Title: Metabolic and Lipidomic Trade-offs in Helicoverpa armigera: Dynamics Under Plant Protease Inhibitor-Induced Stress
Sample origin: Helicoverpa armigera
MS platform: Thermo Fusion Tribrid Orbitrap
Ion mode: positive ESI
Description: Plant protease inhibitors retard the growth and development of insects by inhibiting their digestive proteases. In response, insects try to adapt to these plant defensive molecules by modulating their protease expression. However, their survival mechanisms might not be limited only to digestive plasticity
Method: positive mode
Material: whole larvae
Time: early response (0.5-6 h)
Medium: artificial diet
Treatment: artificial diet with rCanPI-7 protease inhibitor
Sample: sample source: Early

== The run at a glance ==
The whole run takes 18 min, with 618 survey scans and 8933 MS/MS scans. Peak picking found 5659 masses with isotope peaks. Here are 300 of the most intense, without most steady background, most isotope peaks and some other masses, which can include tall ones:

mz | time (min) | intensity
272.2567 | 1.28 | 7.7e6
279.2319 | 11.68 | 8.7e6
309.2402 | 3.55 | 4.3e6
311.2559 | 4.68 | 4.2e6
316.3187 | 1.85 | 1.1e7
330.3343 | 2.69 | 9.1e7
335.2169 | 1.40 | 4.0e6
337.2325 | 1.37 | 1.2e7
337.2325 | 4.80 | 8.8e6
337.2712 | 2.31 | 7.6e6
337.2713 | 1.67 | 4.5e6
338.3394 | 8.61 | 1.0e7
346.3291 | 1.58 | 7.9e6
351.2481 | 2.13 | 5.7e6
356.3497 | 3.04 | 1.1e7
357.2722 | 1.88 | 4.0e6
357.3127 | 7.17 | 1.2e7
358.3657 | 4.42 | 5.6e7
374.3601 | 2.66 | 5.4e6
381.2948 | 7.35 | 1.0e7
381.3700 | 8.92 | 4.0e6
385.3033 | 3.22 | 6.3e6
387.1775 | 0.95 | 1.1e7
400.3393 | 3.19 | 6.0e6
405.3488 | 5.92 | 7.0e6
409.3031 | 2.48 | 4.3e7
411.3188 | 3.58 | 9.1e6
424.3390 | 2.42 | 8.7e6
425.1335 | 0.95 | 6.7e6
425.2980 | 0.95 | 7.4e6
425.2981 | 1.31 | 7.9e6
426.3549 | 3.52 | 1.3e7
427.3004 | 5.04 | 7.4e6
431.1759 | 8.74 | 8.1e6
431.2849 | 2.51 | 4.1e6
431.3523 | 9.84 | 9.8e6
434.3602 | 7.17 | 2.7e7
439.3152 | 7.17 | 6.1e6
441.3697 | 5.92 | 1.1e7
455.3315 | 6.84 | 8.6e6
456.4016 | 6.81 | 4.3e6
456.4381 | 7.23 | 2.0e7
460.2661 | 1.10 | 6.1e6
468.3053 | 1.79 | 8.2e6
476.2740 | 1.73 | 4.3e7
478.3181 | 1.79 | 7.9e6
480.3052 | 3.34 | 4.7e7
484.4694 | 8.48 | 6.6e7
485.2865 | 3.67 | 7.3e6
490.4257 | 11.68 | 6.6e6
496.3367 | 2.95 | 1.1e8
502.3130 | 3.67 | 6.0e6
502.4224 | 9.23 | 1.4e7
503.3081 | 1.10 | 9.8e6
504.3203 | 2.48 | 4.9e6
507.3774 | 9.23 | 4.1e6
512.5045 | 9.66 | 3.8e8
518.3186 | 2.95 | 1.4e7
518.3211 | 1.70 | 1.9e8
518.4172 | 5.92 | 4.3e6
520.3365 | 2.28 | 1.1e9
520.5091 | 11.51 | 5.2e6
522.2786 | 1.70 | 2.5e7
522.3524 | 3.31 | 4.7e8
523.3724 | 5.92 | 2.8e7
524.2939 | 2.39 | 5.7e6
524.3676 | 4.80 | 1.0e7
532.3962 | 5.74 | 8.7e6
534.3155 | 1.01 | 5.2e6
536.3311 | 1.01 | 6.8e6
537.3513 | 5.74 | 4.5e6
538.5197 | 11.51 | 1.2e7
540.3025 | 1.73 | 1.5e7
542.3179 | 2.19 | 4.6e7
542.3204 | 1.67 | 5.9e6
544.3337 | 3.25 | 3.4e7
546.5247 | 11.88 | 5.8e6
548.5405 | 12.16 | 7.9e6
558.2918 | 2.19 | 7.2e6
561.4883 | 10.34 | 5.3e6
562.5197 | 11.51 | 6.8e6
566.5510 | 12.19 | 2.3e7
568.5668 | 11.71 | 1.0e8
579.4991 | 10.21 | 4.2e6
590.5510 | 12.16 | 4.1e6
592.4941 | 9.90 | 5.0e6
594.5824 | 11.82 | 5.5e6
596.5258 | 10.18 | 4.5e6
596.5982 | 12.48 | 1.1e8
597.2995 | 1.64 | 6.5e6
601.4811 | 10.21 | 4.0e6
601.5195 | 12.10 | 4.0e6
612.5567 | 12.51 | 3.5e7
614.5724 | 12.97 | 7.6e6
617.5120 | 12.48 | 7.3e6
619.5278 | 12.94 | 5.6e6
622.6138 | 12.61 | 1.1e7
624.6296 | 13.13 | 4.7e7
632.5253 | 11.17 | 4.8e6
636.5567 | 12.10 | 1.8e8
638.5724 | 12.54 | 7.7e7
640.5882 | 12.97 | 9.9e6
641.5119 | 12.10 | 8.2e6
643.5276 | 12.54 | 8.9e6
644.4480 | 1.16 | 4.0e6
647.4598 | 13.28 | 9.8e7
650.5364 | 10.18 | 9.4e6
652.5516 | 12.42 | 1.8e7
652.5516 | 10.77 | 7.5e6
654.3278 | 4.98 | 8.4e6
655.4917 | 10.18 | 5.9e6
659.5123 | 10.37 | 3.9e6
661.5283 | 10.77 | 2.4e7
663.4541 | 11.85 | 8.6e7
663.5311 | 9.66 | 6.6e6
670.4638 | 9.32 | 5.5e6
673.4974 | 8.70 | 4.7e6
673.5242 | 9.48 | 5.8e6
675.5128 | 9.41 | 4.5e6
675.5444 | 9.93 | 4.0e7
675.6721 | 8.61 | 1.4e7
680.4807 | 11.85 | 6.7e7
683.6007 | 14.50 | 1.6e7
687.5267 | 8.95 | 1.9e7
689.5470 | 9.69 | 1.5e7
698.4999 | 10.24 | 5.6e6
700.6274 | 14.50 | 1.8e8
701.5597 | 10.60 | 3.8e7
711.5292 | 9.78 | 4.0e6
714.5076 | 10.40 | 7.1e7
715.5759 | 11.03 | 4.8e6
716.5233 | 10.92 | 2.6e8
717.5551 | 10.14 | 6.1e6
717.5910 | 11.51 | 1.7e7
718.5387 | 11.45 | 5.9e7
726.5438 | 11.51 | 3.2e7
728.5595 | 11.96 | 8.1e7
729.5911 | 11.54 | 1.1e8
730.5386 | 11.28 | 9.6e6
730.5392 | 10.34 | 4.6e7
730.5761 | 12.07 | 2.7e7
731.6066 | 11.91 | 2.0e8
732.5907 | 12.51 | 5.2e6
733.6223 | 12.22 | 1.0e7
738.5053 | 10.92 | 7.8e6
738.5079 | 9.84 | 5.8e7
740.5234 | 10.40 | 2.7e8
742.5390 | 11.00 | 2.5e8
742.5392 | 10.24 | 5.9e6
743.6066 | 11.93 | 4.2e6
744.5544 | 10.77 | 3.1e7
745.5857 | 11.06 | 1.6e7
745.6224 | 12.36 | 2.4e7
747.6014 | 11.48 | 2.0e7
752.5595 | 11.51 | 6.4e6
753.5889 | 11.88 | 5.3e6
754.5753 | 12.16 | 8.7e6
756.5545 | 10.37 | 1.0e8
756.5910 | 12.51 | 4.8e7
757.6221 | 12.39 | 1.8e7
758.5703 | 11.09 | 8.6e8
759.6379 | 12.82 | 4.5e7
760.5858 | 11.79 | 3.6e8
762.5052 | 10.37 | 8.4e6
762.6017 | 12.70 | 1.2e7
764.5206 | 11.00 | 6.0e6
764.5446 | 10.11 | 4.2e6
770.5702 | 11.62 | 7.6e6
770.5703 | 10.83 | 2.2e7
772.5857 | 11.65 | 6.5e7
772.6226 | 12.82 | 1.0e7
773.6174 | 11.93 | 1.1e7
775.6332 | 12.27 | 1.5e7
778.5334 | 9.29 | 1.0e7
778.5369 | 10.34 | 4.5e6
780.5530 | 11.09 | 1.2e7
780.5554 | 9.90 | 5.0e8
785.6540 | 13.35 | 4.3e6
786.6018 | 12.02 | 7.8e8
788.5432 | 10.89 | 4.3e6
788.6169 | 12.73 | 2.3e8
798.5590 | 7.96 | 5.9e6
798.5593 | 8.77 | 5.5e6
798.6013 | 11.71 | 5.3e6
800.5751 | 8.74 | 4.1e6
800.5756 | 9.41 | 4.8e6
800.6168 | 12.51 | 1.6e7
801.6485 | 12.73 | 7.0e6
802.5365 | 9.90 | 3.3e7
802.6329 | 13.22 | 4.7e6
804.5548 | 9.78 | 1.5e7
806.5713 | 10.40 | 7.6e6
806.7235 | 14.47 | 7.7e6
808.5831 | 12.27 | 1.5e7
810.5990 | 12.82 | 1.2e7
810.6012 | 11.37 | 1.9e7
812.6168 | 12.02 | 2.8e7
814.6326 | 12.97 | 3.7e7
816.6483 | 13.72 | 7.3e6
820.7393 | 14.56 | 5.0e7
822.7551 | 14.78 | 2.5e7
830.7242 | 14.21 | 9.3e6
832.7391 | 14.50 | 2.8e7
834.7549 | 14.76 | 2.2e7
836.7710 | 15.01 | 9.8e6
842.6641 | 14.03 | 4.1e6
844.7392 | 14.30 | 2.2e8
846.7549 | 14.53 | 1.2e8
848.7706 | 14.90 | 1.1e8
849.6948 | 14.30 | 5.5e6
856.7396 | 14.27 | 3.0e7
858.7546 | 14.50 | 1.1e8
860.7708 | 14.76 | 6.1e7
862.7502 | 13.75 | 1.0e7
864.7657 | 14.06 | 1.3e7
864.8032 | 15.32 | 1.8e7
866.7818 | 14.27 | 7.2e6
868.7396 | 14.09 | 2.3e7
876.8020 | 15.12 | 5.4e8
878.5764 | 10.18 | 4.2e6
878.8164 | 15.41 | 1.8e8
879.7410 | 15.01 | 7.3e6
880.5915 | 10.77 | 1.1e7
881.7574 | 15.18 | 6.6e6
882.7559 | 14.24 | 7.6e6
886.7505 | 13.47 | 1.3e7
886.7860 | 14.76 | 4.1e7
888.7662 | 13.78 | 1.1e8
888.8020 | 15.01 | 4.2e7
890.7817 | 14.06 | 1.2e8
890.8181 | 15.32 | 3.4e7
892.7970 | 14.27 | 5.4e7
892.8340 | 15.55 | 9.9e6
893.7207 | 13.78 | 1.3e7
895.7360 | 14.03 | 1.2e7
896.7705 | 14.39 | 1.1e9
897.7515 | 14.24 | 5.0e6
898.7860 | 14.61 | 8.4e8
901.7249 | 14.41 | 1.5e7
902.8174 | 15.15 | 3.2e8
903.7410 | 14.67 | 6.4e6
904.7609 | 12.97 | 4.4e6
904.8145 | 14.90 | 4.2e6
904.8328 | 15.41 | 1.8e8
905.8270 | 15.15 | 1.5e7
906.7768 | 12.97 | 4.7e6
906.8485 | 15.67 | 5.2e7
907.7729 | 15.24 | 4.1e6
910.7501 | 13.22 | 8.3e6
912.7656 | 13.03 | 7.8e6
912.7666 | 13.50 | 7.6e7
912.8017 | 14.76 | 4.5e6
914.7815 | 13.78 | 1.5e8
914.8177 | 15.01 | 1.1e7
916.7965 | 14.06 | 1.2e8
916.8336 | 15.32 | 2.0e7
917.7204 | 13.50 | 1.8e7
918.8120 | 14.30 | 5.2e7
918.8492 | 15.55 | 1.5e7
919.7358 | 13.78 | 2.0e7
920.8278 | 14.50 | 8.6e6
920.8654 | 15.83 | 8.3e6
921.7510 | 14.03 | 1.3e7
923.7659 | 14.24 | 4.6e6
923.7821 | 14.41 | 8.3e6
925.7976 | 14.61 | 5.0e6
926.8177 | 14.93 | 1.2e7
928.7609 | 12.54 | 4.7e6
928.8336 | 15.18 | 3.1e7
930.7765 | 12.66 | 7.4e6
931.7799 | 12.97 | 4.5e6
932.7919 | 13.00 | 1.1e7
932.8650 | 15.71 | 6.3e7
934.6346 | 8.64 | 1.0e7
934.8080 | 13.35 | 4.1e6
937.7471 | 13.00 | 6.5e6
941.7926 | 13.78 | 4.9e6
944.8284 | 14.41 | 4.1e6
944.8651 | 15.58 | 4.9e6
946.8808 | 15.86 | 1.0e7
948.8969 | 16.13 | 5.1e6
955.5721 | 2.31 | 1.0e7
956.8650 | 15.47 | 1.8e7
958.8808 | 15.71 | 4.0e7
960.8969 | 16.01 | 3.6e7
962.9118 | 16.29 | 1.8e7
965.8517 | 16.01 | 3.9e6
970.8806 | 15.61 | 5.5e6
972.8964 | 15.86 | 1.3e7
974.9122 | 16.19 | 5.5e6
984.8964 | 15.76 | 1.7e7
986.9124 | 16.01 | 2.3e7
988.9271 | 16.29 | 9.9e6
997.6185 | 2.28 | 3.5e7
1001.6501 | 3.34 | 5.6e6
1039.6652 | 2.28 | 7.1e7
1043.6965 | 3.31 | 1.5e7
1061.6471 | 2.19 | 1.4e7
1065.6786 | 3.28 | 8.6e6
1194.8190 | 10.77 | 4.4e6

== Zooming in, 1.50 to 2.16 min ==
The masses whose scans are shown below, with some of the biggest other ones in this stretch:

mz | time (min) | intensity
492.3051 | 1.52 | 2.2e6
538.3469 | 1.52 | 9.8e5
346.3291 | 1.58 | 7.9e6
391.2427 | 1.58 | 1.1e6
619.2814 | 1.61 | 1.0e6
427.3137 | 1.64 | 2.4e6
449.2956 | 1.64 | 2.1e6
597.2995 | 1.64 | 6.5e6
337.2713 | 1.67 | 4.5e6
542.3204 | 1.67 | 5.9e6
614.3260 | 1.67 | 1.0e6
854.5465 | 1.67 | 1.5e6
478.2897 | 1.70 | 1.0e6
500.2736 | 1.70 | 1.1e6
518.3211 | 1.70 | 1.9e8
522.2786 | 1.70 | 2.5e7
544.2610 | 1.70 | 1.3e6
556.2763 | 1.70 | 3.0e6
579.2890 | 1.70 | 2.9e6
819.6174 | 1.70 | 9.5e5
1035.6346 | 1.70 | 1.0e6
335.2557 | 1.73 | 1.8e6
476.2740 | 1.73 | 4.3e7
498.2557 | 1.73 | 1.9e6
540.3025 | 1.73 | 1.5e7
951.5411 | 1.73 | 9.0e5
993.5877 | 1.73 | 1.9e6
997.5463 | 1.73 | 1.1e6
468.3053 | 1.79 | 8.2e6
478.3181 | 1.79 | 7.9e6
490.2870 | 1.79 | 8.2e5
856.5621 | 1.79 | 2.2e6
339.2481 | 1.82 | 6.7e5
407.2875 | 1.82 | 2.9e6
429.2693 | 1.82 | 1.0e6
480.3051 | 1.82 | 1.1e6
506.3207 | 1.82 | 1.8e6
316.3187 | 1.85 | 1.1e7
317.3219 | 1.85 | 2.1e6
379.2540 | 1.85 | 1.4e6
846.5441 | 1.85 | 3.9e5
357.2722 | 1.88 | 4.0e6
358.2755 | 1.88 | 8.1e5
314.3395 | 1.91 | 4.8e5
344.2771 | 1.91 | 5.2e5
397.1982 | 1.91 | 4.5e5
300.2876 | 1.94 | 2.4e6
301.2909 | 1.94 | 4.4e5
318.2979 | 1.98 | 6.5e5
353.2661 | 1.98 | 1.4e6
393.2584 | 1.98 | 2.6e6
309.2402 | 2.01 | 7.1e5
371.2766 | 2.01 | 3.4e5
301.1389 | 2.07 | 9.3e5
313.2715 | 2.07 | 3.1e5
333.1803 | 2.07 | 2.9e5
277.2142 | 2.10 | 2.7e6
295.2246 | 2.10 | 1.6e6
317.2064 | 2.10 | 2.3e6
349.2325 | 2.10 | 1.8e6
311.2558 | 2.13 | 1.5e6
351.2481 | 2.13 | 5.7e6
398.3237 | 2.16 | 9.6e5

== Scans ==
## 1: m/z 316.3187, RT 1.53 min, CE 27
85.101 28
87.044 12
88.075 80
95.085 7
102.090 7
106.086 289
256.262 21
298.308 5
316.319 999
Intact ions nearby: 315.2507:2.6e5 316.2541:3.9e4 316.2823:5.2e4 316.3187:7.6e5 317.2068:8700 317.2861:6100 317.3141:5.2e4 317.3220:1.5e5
The ion is C19H42NO2+. (p = 1.00).
Peaks: m/z 316.319 C19H42NO2+ (precursor); m/z 256.262 C16H34NO+ (loss of C3H8O); m/z 87.044 C4H7O2+; m/z 85.101 C6H13+

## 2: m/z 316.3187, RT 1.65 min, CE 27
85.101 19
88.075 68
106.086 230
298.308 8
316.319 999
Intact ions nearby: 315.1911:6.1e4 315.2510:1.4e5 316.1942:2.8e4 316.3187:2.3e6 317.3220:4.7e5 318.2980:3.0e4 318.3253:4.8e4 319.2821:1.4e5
The ion is C19H42NO2+. (p = 1.00).
Peaks: m/z 316.319 C19H42NO2+ (precursor); m/z 85.101 C6H13+

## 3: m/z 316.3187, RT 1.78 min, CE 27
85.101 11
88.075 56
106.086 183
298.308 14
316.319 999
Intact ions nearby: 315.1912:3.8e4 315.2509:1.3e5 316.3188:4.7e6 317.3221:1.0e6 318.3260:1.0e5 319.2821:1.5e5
The ion is C19H42NO2+. (p = 1.00).
Peaks: m/z 316.319 C19H42NO2+ (precursor); m/z 298.308 C19H40NO+ (loss of H2O); m/z 85.101 C6H13+

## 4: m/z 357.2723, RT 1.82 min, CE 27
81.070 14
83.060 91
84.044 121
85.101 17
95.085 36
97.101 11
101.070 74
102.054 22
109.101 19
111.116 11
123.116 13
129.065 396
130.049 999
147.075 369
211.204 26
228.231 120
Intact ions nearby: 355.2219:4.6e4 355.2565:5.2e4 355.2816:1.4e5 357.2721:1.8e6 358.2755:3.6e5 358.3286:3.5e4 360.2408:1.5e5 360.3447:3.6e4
Gln-C14:0, C19H36N2O4, [M+H]+, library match (level 2). SMILES CCCCCCCCCCCCCC(=O)NC(CCC(N)=O)C(=O)O Branching and double-bond position are not determined by this spectrum.
Peaks: m/z 228.231 C14H30NO+; m/z 211.204 C14H27O+; m/z 147.075 C5H11N2O3+; m/z 130.049 C5H8NO3+; m/z 129.065 C5H9N2O2+; m/z 123.116 C9H15+; m/z 111.116 C8H15+; m/z 109.101 C8H13+; m/z 102.054 C4H8NO2+; m/z 101.070 C4H9N2O+; m/z 97.101 C7H13+; m/z 95.085 C7H11+; m/z 85.101 C6H13+; m/z 84.044 C4H6NO+; m/z 83.060 C4H7N2+; m/z 81.070 C6H9+

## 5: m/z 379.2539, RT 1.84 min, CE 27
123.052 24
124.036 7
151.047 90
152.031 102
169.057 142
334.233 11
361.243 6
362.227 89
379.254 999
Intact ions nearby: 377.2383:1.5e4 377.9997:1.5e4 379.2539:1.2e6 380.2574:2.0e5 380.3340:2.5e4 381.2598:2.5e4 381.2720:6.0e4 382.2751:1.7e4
Comes out with scan 4, and together they fit one molecule, C19H36N2O4, as [M+H]+ there and [M+Na]+ here. Tentatively Gln-C14:0, CCCCCCCCCCCCCC(=O)NC(CCC(N)=O)C(=O)O or a related isomer (C19H36N2O4, [M+Na]+). (p = 0.56).
Peaks: m/z 379.254 C19H36N2NaO4+ (precursor); m/z 362.227 C19H33NNaO4+ (loss of NH3); m/z 361.243 C19H34N2NaO3+ (loss of H2O); m/z 334.233 C18H33NNaO3+ (loss of CH3NO); m/z 169.057 C5H10N2NaO3+; m/z 152.031 C5H7NNaO3+; m/z 151.047 C5H8N2NaO2+; m/z 124.036 C4H7NNaO2+; m/z 123.052 C4H8N2NaO+
Chance of each structure for C19H36N2O4 [M+Na]+: Gln-C14:0, CCCCCCCCCCCCCC(=O)NC(CCC(N)=O)C(=O)O: 18%; something else: 82%

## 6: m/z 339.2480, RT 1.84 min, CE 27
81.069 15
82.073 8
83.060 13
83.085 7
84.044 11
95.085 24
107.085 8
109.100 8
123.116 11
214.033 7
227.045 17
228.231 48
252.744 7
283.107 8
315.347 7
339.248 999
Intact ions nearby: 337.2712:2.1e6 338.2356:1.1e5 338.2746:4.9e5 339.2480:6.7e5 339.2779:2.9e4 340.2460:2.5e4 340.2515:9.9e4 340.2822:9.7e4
Low-mass fragments fit 123.116 C9H15+, 109.100 C8H13+, 107.085 C8H11+, 95.085 C7H11+, 84.044 C4H6NO+, 83.085 C6H11+, 83.060 C4H7N2+, 81.069 C6H9+.

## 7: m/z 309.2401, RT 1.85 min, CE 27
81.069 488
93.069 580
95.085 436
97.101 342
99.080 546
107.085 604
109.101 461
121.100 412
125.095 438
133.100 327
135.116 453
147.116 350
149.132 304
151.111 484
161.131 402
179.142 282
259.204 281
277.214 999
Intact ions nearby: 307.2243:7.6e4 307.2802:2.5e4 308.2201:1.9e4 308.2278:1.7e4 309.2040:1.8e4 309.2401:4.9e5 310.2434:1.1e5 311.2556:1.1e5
The ion is C19H33O3+. (p = 1.00). Likely class: Fatty Acyls.
Peaks: m/z 277.214 C18H29O2+ (loss of CH4O); m/z 259.204 C18H27O+; m/z 179.142 C12H19O+; m/z 161.131 C12H17+; m/z 151.111 C10H15O+; m/z 149.132 C11H17+; m/z 147.116 C11H15+; m/z 135.116 C10H15+; m/z 133.100 C10H13+; m/z 125.095 C8H13O+; m/z 121.100 C9H13+; m/z 109.101 C8H13+; m/z 107.085 C8H11+; m/z 99.080 C6H11O+; m/z 97.101 C7H13+; m/z 95.085 C7H11+; m/z 93.069 C7H9+; m/z 81.069 C6H9+

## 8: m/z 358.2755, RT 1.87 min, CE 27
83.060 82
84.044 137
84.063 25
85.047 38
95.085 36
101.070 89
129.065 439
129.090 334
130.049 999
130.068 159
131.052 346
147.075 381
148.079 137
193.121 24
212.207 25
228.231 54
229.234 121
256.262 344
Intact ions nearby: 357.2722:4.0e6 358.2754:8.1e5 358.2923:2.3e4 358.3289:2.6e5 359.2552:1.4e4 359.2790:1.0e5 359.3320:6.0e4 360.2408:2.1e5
Tentatively Gln-C14:0, CCCCCCCCCCCCCC(=O)NC(CCC(N)=O)C(=O)O or a related isomer (C19H36N2O4, [M+H]+). What was isolated is the M+1 isotope of that ion. (p = 0.50)

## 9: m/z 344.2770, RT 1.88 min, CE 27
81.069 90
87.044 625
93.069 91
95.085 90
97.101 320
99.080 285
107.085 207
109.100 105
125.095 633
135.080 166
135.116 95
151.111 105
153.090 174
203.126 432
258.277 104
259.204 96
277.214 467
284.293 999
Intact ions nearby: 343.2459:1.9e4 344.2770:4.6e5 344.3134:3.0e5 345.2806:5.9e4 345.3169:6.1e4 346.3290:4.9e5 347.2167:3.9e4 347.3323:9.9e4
Candidate ion formulas, none certain: C19H38NO4+ 0.54. Assuming C19H38NO4+: fragment formulas: 277.214 C18H29O2+, 259.204 C18H27O+, 258.277 C16H36NO+, 203.126 C10H19O4+, 153.090 C9H13O2+, 151.111 C10H15O+, 135.116 C10H15+, 135.080 C9H11O+, 125.095 C8H13O+, 109.100 C8H13+, 107.085 C8H11+, 99.080 C6H11O+, 97.101 C7H13+, 95.085 C7H11+, 93.069 C7H9+, 87.044 C4H7O2+, 81.069 C6H9+. Neutral losses: C3H2O3 to 258.277.

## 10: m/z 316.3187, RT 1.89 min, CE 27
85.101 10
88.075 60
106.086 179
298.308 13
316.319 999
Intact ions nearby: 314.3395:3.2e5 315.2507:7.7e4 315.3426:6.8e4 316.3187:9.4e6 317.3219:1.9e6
The ion is C19H42NO2+. (p = 1.00).
Peaks: m/z 316.319 C19H42NO2+ (precursor); m/z 298.308 C19H40NO+ (loss of H2O); m/z 85.101 C6H13+

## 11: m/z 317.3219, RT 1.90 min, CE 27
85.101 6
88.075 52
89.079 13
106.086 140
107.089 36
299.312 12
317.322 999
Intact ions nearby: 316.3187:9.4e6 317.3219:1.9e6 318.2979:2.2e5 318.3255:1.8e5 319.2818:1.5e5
The ion is C19H42NO2+. What was isolated is the M+1 isotope of that ion. (p = 0.95)

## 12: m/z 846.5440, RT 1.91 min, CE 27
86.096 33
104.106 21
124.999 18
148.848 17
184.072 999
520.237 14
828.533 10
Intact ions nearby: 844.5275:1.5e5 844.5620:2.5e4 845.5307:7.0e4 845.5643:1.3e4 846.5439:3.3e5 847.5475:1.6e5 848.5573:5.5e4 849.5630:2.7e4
Tentatively CCC=CCC(O)C=CC1OC(O)CC(O)C1CC=CCCCC(=O)OC(COC(=O)CCCCCCCCCCCCCCC)COP(=O)([O-])OCC[N+](C)(C)C or a related isomer (C44H80NO12P, [M+H]+). (p = 0.66).
Peaks: m/z 184.072 C5H15NO4P+

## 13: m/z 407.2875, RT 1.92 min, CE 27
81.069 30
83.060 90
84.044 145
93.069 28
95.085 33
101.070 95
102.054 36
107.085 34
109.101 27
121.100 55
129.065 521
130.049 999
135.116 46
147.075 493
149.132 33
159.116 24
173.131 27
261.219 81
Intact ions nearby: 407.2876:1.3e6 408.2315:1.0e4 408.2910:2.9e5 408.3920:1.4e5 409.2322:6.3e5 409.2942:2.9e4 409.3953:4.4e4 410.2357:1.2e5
C23H38N2O4, seen as [M+H]+: FA 18:3 amide of glutamine. The chain is known only by its carbons and double bonds. Belongs to N-acyl amide.
Peaks: m/z 261.219 C18H29O+; m/z 173.131 C13H17+; m/z 159.116 C12H15+; m/z 149.132 C11H17+; m/z 147.075 C5H11N2O3+; m/z 135.116 C10H15+; m/z 130.049 C5H8NO3+; m/z 129.065 C5H9N2O2+; m/z 121.100 C9H13+; m/z 109.101 C8H13+; m/z 107.085 C8H11+; m/z 102.054 C4H8NO2+; m/z 101.070 C4H9N2O+; m/z 95.085 C7H11+; m/z 93.069 C7H9+; m/z 84.044 C4H6NO+; m/z 83.060 C4H7N2+; m/z 81.069 C6H9+

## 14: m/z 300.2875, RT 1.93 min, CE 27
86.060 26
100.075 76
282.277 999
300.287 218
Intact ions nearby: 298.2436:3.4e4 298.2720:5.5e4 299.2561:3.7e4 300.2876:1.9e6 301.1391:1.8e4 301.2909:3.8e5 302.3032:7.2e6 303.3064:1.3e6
A weak lead: SPB 18:1;O2, C18H37NO2, [M+H]+. (p = 0.59).
Peaks: m/z 300.287 C18H38NO2+ (precursor); m/z 282.277 C18H36NO+ (loss of H2O); m/z 100.075 C5H10NO+

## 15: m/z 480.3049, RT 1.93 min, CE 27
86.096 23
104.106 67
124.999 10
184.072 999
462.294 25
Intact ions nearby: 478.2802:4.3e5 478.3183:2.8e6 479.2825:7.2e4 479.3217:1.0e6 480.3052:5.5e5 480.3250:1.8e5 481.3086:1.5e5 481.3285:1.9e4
LPC 15:1, C23H46NO7P, [M+H]+ (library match). Double-bond position and branching are not determined. Compound class: lysophosphatidylcholine.
Peaks: m/z 462.294 C23H45NO6P+ (loss of H2O); m/z 184.072 C5H15NO4P+; m/z 124.999 C2H6O4P+; m/z 104.106 C5H14NO+; m/z 86.096 C5H12N+

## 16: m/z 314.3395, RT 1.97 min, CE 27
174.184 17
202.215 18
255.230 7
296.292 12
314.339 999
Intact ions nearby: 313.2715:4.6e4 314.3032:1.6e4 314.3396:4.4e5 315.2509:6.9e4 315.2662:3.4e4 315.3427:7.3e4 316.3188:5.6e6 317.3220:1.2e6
Best ion formula, uncertain: C20H44NO+. (p = 0.75).
Peaks: m/z 314.339 C20H44NO+ (precursor); m/z 202.215 C12H28NO+; m/z 174.184 C10H24NO+

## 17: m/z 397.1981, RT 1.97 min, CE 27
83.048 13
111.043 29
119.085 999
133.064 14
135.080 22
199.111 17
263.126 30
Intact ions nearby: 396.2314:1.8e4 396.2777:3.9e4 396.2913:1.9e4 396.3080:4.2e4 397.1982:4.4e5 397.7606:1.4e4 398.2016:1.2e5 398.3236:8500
The ion is C24H29O5+. (p = 0.96).
Peaks: m/z 119.085 C9H11+
Chance of each structure for C24H30O6 [M+H-H2O]+: Dimethyldibenzylidene sorbitol, Cc1ccc(C2OC3COC(c4ccc(C)c(C)c4)OC3C(C(O)CO)O2)cc1C: 21%; Cc1ccc(C)c(C2OC3COC(c4cc(C)ccc4C)OC3C(C(O)CO)O2)c1: 7%; something else: 72%

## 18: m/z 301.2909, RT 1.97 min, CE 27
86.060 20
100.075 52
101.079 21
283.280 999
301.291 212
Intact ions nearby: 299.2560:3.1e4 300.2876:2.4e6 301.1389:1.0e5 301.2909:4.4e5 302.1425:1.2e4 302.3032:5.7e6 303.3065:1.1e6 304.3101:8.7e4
Best ion formula, uncertain: C18H38NO2+. What was isolated is the M+1 isotope of that ion.

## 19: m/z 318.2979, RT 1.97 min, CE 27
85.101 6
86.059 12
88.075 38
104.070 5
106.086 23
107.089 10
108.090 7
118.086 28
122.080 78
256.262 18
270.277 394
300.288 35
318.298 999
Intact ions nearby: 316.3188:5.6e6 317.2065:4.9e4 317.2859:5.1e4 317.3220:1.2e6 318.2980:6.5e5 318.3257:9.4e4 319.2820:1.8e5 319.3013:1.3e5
The ion is C18H40NO3+. (p = 0.99).
Peaks: m/z 318.298 C18H40NO3+ (precursor); m/z 300.288 C18H38NO2+ (loss of H2O); m/z 270.277 C17H36NO+ (loss of CH4O2); m/z 256.262 C16H34NO+ (loss of C2H6O2); m/z 122.080 C4H12NO3+; m/z 118.086 C5H12NO2+; m/z 106.086 C4H12NO2+; m/z 88.075 C4H10NO+
Chance of each structure for C18H39NO3 [M+H]+: N,N-bis(2-hydroxyethyl)tetradecan-1-amine oxide, CCCCCCCCCCCCCC[N+]([O-])(CCO)CCO: 27%; something else: 73%

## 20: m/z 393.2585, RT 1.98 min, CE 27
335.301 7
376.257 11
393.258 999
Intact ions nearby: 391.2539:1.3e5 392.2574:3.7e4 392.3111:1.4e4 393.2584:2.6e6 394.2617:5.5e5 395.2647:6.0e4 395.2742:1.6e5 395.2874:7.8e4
Best ion formula, uncertain: C21H38NaO5+. Another ion of the same compound would help confirm this. (p = 0.72)

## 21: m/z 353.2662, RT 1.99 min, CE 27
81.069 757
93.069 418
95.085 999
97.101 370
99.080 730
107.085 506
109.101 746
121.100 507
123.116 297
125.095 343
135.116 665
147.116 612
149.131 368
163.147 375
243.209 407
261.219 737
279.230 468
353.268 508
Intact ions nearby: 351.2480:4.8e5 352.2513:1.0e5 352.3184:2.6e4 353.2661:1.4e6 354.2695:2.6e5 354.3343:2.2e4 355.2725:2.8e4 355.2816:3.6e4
The ion is C21H37O4+. This scan alone may not settle the call. (p = 0.96).
Peaks: m/z 353.268 C21H37O4+ (precursor); m/z 279.230 C18H31O2+ (loss of C3H6O2); m/z 261.219 C18H29O+ (loss of C3H8O3); m/z 243.209 C18H27+; m/z 163.147 C12H19+; m/z 149.131 C11H17+; m/z 147.116 C11H15+; m/z 135.116 C10H15+; m/z 125.095 C8H13O+; m/z 123.116 C9H15+; m/z 121.100 C9H13+; m/z 109.101 C8H13+; m/z 107.085 C8H11+; m/z 99.080 C6H11O+; m/z 97.101 C7H13+; m/z 95.085 C7H11+; m/z 93.069 C7H9+; m/z 81.069 C6H9+

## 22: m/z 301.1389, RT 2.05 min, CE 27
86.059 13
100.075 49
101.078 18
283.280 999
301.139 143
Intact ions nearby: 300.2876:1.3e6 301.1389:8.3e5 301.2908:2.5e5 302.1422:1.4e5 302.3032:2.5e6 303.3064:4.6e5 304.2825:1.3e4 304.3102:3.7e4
Best ion formula, uncertain: C16H22NaO4+. Another ion of the same compound would help confirm this. Much of the strong signal is not assigned to this ion.

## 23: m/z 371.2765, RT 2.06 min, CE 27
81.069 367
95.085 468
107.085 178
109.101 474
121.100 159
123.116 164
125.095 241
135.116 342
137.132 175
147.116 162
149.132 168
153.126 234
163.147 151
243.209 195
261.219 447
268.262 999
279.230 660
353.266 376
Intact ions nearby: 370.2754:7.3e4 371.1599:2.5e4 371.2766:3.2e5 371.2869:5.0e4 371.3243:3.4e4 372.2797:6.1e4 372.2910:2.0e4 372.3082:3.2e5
The ion is C21H39O5+. Another ion of the same compound would help confirm this. (p = 0.95).
Peaks: m/z 353.266 C21H37O4+ (loss of H2O); m/z 279.230 C18H31O2+ (loss of C3H8O3); m/z 261.219 C18H29O+; m/z 243.209 C18H27+; m/z 163.147 C12H19+; m/z 153.126 C10H17O+; m/z 149.132 C11H17+; m/z 147.116 C11H15+; m/z 137.132 C10H17+; m/z 135.116 C10H15+; m/z 125.095 C8H13O+; m/z 123.116 C9H15+; m/z 121.100 C9H13+; m/z 109.101 C8H13+; m/z 107.085 C8H11+; m/z 95.085 C7H11+; m/z 81.069 C6H9+

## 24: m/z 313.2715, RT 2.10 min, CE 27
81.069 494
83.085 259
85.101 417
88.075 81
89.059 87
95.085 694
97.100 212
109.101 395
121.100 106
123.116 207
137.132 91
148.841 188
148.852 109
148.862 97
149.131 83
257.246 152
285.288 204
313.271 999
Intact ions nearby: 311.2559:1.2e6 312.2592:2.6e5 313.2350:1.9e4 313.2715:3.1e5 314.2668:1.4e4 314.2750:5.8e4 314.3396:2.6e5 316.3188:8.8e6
A weak lead: MG 16:0, C19H38O4, [M+H-H2O]+. (p = 0.51).
Peaks: m/z 313.271 C19H37O3+ (precursor); m/z 257.246 C16H33O2+ (loss of C3H4O); m/z 149.131 C11H17+; m/z 137.132 C10H17+; m/z 123.116 C9H15+; m/z 121.100 C9H13+; m/z 109.101 C8H13+; m/z 97.100 C7H13+; m/z 95.085 C7H11+; m/z 85.101 C6H13+; m/z 83.085 C6H11+; m/z 81.069 C6H9+

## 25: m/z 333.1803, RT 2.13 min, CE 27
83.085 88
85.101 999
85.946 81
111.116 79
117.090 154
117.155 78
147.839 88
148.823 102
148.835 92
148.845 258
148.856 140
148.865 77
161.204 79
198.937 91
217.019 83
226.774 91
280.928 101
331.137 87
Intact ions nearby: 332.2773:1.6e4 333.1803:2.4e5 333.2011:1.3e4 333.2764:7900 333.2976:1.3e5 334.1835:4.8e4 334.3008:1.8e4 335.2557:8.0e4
Low-mass fragments fit 111.116 C8H15+, 85.101 C6H13+, 83.085 C6H11+.

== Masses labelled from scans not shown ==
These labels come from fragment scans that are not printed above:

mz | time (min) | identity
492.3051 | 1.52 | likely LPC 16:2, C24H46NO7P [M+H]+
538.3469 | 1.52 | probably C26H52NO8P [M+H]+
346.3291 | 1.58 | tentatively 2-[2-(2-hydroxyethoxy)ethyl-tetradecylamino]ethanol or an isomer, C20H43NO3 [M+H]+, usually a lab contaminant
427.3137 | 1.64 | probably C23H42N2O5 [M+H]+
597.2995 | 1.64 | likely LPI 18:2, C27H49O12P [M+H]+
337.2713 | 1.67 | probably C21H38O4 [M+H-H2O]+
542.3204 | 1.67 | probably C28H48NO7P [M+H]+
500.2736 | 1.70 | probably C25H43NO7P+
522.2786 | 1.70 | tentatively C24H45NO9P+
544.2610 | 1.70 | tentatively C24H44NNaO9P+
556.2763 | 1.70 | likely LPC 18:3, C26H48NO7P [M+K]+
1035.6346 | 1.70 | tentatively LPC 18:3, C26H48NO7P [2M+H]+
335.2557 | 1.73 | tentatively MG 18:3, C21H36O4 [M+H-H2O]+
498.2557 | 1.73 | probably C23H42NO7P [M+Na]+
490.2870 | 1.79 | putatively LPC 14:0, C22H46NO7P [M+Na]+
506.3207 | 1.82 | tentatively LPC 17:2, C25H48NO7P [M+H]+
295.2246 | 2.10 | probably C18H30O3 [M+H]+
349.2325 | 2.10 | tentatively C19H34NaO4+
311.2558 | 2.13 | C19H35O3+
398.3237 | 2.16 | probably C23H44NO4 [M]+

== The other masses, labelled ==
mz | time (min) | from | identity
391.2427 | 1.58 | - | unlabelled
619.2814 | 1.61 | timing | probably [M+Na]+ of the molecule that gives 597.2995 (likely LPI 18:2)
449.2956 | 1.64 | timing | probably [M+Na]+ of the molecule that gives 427.3137 (C23H42N2O5)
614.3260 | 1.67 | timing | probably [M+NH4]+ of the molecule that gives 597.2995 (likely LPI 18:2)
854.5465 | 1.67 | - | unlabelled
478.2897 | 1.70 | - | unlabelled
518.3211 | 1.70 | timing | probably [M+H]+ of the molecule that gives 556.2763 (likely LPC 18:3)
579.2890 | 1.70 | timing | probably [M+H-H2O]+ of the molecule that gives 597.2995 (likely LPI 18:2)
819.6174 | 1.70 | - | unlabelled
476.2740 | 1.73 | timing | probably [M+H]+ of the molecule that gives 498.2557 (C23H42NO7P)
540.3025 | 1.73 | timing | probably [M+Na]+ of the molecule that gives 556.2763 (likely LPC 18:3)
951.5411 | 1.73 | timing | probably [2M+H]+ of the molecule that gives 498.2557 (C23H42NO7P)
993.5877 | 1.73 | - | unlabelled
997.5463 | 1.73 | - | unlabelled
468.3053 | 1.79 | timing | probably [M+H]+ of the molecule that gives 490.2870 (putatively LPC 14:0)
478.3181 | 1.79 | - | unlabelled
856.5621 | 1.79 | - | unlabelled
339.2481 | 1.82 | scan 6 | unlabelled
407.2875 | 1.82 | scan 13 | putatively FA 18:3 amide of glutamine, C23H38N2O4 [M+H]+
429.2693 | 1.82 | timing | probably [M+Na]+ of the molecule that gives 407.2875 (putatively FA 18:3 amide of glutamine)
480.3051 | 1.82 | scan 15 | putatively LPC 15:1, C23H46NO7P [M+H]+
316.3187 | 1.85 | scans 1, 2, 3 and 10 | C19H42NO2+
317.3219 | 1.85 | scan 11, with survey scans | probably an isotope peak of 316.3187
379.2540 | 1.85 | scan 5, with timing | probably [M+Na]+ of the molecule that gives 357.2722 (putatively Gln-C14:0 or an isomer)
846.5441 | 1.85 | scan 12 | tentatively CCC=CCC(O)C=CC1OC(O)CC(O)C1CC=CCCCC(=O)OC(COC(=O)CCCCCCCCCCCCCCC)COP(=O)([O-])OCC[N+](C)(C)C or an isomer, C44H80NO12P [M+H]+
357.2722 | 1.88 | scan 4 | putatively Gln-C14:0 or an isomer, C19H36N2O4 [M+H]+
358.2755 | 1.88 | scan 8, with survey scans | probably an isotope peak of 357.2722
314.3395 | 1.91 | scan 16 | tentatively C20H44NO+
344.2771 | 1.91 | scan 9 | unlabelled
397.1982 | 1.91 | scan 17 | C24H29O5+
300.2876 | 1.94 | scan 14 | tentatively SPB 18:1;O2, C18H37NO2 [M+H]+
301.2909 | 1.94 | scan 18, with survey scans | probably an isotope peak of 300.2876
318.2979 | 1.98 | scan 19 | C18H40NO3+
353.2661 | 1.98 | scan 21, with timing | probably [M+H-H2O]+ of the molecule that gives 371.2766 (C21H38O5)
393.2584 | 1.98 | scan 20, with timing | probably [M+Na]+ of the molecule that gives 371.2766 (C21H38O5)
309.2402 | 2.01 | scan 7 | C19H33O3+
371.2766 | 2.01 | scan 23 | probably C21H39O5+, which with 393.2584 and 353.2661 fits [M+H]+ of C21H38O5
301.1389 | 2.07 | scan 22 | tentatively C16H22NaO4+ (the spectrum may be mixed)
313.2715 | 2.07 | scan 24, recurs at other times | tentatively MG 16:0, C19H38O4 [M+H-H2O]+ (perhaps background, or a peak's tail)
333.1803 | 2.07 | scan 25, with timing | probably [M+K]+ of the molecule that gives 295.2246 (C18H30O3)
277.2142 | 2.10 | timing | probably [M+H-H2O]+ of the molecule that gives 295.2246 (C18H30O3)
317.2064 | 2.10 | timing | probably [M+Na]+ of the molecule that gives 295.2246 (C18H30O3)
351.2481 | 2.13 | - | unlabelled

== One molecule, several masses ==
- At 1.64 min, 4 masses probably come from one molecule, likely LPI 18:2 (C27H49O12P): 597.2995 [M+H]+, 619.2814 [M+Na]+, 614.3260 [M+NH4]+ and 579.2890 [M+H-H2O]+.
- At 1.64 min, 2 masses probably come from one molecule, C23H42N2O5: 427.3137 [M+H]+ and 449.2956 [M+Na]+.
- At 1.70 min, 3 masses probably come from one molecule, likely LPC 18:3 (C26H48NO7P): 556.2763 [M+K]+, 518.3211 [M+H]+ and 540.3025 [M+Na]+.
- At 1.73 min, 3 masses probably come from one molecule, C23H42NO7P: 498.2557 [M+Na]+, 476.2740 [M+H]+ and 951.5411 [2M+H]+.
- At 1.79 min, 2 masses probably come from one molecule, putatively LPC 14:0 (C22H46NO7P): 490.2870 [M+Na]+ and 468.3053 [M+H]+.
- At 1.82 min, 2 masses probably come from one molecule, putatively FA 18:3 amide of glutamine (C23H38N2O4): 407.2875 [M+H]+ and 429.2693 [M+Na]+.
- At 1.88 min, 2 masses probably come from one molecule, putatively Gln-C14:0 or an isomer (C19H36N2O4): 357.2722 [M+H]+ and 379.2540 [M+Na]+.
- At 2.01 min, 3 masses probably come from one molecule, C21H38O5: 371.2766 [M+H]+, 393.2584 [M+Na]+ and 353.2661 [M+H-H2O]+.
- At 2.10 min, 4 masses probably come from one molecule, C18H30O3: 295.2246 [M+H]+, 317.2064 [M+Na]+, 333.1803 [M+K]+ and 277.2142 [M+H-H2O]+.